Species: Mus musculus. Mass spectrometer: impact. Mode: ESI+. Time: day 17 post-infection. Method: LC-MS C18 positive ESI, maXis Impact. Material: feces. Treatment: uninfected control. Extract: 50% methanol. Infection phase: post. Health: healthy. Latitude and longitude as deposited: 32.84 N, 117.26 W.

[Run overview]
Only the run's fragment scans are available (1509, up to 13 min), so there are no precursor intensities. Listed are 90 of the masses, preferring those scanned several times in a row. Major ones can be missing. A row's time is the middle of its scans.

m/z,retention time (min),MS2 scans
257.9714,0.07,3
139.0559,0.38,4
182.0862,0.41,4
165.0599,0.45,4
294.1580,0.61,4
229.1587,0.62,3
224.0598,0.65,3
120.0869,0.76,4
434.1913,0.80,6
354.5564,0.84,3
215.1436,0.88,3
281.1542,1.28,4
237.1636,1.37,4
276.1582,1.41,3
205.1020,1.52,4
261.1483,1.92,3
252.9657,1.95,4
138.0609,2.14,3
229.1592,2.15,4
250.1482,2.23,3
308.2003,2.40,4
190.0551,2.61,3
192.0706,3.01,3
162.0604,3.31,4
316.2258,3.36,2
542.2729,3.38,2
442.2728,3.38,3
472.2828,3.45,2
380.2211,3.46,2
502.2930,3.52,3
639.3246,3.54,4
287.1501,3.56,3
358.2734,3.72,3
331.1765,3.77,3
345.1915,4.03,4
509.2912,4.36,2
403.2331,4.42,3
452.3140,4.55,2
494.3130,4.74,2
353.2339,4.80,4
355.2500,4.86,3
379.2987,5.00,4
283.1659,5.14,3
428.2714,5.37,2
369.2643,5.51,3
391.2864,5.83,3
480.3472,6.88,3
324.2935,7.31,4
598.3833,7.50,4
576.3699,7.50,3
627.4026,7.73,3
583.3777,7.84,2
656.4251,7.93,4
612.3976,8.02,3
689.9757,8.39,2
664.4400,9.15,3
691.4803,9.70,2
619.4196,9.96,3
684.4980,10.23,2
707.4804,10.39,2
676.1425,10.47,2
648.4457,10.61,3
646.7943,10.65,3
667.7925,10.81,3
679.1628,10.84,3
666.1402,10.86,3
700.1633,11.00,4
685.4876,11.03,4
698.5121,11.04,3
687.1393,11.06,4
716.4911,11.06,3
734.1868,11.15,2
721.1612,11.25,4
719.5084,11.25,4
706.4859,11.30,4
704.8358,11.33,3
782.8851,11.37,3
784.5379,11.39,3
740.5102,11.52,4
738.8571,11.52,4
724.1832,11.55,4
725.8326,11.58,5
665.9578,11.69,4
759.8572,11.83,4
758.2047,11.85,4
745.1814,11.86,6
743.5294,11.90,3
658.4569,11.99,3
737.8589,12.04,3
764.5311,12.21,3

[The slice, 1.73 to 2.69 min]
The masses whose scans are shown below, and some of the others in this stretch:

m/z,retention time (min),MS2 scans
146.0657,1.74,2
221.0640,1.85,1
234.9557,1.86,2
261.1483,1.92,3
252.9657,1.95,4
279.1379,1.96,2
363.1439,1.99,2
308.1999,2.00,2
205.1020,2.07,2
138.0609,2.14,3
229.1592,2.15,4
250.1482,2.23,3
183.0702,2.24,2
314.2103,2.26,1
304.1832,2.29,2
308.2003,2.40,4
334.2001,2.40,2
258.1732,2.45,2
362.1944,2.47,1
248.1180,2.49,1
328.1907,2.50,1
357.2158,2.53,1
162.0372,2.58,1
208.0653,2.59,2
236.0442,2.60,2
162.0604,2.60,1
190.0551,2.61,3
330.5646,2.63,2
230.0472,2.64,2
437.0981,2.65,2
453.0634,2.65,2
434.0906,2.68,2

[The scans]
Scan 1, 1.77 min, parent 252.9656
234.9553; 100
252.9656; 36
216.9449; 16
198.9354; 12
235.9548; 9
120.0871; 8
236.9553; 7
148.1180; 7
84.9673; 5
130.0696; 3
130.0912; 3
Reads as inorganic or metal-containing ion. Estimated probability 0.80.

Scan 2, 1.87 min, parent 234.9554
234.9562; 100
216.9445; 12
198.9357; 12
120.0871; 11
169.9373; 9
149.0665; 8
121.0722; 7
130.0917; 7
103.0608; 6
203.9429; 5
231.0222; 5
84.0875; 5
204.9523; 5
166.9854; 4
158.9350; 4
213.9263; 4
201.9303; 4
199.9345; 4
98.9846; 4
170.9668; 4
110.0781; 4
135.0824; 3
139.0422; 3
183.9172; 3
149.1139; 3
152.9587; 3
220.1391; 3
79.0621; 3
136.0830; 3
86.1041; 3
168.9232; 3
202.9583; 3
Reads as inorganic or metal-containing ion. Estimated probability 0.80.

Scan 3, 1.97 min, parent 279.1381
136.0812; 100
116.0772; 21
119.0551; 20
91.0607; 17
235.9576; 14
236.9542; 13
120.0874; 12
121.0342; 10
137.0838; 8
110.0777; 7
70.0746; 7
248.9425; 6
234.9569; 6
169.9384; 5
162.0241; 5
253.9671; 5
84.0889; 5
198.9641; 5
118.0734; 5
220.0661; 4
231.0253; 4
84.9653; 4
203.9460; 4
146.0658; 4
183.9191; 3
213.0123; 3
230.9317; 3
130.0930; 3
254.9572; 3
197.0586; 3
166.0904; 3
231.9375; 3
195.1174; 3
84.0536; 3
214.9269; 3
Tentative composition C14H19N2O4+. A better scan would help confirm this. Much of the strong signal is not assigned to this ion.

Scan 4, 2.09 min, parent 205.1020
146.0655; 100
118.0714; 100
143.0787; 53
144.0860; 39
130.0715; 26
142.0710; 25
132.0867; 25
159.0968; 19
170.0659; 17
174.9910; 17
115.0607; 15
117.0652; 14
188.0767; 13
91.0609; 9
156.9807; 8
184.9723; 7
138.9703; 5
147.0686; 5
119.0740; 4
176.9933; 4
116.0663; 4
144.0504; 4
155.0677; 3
Precursor loses NH3 to 188.0767, H2O + NH3 to 170.0659, CH2O2 to 159.0968.

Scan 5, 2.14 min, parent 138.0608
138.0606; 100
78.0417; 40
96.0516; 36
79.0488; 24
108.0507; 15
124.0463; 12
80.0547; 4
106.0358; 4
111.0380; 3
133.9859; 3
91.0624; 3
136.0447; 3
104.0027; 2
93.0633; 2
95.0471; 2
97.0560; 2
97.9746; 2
Precursor loses CH2O to 108.0507, CH4O to 106.0358.

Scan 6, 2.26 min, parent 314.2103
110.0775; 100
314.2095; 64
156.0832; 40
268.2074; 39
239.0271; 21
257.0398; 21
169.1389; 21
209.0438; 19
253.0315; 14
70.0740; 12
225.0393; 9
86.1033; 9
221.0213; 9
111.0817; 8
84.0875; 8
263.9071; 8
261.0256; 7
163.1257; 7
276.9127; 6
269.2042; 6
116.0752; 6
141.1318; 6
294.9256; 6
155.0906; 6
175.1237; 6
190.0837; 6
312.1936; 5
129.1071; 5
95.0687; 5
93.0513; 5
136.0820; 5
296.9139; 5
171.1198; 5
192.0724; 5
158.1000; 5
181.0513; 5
Tentative composition C15H28N3O4+. A better scan would help confirm this. Much of the strong signal is not assigned to this ion.

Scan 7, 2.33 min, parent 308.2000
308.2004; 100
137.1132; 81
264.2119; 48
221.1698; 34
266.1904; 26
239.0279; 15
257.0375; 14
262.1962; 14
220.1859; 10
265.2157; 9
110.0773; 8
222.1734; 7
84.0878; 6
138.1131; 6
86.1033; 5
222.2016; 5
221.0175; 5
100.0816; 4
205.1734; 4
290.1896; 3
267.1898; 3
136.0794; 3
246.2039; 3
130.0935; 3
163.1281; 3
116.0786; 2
Tentative composition C16H26N3O3+. A better scan would help confirm this. Much of the strong signal is not assigned to this ion.

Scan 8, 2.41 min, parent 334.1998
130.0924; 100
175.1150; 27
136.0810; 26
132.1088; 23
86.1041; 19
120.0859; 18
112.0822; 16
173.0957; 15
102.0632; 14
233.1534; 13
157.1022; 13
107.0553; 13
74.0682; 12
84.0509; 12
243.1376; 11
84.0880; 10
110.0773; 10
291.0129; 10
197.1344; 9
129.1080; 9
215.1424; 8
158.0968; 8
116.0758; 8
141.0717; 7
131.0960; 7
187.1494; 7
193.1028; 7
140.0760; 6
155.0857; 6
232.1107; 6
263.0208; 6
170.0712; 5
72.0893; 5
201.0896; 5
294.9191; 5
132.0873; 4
Precursor loses C3H9NO2 to 243.1376. By mass alone: 157.1022 C12H13+, 141.0717 C11H9+. Candidate ion formulas, none certain: C16H33NO2PS+ 0.10.

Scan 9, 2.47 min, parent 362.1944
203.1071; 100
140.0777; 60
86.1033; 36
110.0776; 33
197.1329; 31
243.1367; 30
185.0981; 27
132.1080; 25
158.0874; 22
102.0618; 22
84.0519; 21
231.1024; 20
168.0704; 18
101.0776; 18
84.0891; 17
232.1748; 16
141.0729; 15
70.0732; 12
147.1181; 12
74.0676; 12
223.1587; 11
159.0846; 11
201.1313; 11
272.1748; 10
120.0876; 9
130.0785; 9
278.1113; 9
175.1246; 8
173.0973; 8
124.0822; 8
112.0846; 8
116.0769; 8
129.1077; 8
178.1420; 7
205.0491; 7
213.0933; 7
C15H28N3O7+; most likely C15H27N3O7 as [M+H]+. No structure assigned.

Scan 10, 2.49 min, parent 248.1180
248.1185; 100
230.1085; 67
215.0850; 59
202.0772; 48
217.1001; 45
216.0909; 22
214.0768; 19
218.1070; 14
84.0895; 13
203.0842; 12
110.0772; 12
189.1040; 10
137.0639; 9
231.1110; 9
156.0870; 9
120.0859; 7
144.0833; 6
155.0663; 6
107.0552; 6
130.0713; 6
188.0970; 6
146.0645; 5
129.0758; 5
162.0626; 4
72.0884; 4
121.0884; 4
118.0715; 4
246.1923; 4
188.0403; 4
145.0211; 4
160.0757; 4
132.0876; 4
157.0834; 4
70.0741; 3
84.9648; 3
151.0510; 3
Precursor loses H2O to 230.1085, CH2O to 218.1070, C2H6O to 202.0772.

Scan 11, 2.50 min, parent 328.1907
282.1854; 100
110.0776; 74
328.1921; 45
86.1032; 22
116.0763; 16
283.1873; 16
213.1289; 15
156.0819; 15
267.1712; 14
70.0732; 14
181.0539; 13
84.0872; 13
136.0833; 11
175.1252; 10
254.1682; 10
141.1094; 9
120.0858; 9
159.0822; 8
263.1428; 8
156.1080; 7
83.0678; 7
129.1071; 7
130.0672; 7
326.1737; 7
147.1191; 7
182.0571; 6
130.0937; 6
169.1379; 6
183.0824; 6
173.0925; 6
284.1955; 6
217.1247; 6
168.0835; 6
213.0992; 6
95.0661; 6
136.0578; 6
Tentative composition C15H26N3O5+. A better scan would help confirm this. Estimated probability 0.68.
Peaks:
m/z 130.0672 C9H8N+
m/z 147.1191 C11H15+ (loss of C4H11N3O5)
m/z 156.0819 C11H10N+
m/z 159.0822 C11H11O+
m/z 173.0925 C7H13N2O3+ (loss of C8H13NO2)
m/z 183.0824 C13H11O+
m/z 217.1247 C14H17O2+
m/z 263.1428 C14H19N2O3+
m/z 267.1712 C14H23N2O3+ (loss of CH3NO2)
m/z 282.1854 C14H24N3O3+ (loss of CH2O2)
m/z 328.1921 C15H26N3O5+ precursor

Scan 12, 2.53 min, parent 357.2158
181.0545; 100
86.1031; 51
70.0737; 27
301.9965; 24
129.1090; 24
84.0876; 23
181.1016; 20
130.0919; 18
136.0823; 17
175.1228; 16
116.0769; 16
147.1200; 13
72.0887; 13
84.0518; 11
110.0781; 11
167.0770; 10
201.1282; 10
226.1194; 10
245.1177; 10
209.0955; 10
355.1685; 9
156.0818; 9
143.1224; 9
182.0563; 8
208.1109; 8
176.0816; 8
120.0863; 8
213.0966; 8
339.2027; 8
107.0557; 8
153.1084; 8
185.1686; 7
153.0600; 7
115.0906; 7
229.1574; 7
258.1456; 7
By mass alone: 156.0818 C11H10N+.

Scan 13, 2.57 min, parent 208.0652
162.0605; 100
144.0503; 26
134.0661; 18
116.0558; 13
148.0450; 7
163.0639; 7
C7H14NO4S+; most likely C7H13NO4S as [M+H]+. No structure assigned. Estimated probability 0.90. Likely class: Carboxylic acids and derivatives. A better scan would help confirm this.
Peaks:
m/z 148.0450 C5H10NO2S+ (loss of C2H4O2)
m/z 162.0605 C6H12NO2S+ (loss of CH2O2)

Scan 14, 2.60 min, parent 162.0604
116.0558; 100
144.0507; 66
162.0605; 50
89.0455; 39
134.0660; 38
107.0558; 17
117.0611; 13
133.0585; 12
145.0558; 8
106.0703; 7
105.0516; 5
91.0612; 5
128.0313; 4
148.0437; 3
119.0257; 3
Tentative composition C6H12NO2S+. A better scan would help confirm this.

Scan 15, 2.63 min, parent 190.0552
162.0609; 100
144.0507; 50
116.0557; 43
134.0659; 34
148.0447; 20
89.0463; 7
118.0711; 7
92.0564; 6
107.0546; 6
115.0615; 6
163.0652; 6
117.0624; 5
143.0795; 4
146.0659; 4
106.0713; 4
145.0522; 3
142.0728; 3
Comes out with scan 13, and the two masses fit one molecule, C7H13NO4S, as [M+H]+ there and [M+H-H2O]+ here. From this scan alone: Reads as metal adduct ion. Estimated probability 0.68.

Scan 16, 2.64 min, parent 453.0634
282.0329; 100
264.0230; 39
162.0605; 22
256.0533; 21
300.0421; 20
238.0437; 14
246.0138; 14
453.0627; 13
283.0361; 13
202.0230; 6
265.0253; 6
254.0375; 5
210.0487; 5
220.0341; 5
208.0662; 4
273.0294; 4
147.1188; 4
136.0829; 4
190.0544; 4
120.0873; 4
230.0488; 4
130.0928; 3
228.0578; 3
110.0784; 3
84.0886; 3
Candidate ion formulas, none certain: C18H17N2O10S+ 0.08.

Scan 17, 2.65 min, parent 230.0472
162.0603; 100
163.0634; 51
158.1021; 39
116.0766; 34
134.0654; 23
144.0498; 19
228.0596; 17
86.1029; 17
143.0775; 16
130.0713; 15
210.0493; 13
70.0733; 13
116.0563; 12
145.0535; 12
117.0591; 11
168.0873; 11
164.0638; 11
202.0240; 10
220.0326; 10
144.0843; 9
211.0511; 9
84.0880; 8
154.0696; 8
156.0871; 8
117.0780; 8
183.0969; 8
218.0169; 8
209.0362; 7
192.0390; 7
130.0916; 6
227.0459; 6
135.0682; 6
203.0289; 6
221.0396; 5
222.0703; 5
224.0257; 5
Comes out with scan 13, and together they fit one molecule, C7H13NO4S, as [M+H]+ there and [M+Na]+ here. That would make the ion C7H13NNaO4S+.

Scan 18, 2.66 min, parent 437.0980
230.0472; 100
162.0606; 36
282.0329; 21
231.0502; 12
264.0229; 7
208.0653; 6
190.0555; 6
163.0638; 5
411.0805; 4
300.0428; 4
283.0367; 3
Tentative composition C20H18N2NaO8+. Estimated probability 0.87.
Peaks:
m/z 230.0472 C12H8NO4+

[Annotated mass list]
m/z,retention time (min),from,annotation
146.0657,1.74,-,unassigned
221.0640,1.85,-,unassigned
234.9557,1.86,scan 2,probably an inorganic or metal-containing ion
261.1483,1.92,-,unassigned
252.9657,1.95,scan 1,probably an inorganic or metal-containing ion
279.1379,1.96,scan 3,tentatively C14H19N2O4+ (the spectrum may be mixed)
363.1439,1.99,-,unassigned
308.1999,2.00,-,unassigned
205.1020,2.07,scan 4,unassigned
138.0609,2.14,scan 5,unassigned
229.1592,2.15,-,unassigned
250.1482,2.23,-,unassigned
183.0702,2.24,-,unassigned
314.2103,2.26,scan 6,tentatively C15H28N3O4+ (the spectrum may be mixed)
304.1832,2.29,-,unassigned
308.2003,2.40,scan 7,tentatively C16H26N3O3+ (the spectrum may be mixed)
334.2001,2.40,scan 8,unassigned
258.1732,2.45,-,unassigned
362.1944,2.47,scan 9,probably C15H27N3O7 [M+H]+
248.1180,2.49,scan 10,unassigned
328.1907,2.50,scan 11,tentatively C15H26N3O5+
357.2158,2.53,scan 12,unassigned
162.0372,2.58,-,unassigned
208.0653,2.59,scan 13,probably C7H13NO4S [M+H]+
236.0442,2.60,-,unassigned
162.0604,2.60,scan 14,tentatively C6H12NO2S+
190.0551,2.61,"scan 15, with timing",probably [M+H-H2O]+ of the molecule that gives 208.0653 (C7H13NO4S)
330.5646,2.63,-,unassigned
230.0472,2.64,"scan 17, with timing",probably [M+Na]+ of the molecule that gives 208.0653 (C7H13NO4S)
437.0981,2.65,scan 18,tentatively C20H18N2NaO8+
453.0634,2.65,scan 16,unassigned
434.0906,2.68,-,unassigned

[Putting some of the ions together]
- At 2.59 min, 3 masses probably come from one molecule, C7H13NO4S: 208.0653 [M+H]+, 230.0472 [M+Na]+ and 190.0551 [M+H-H2O]+.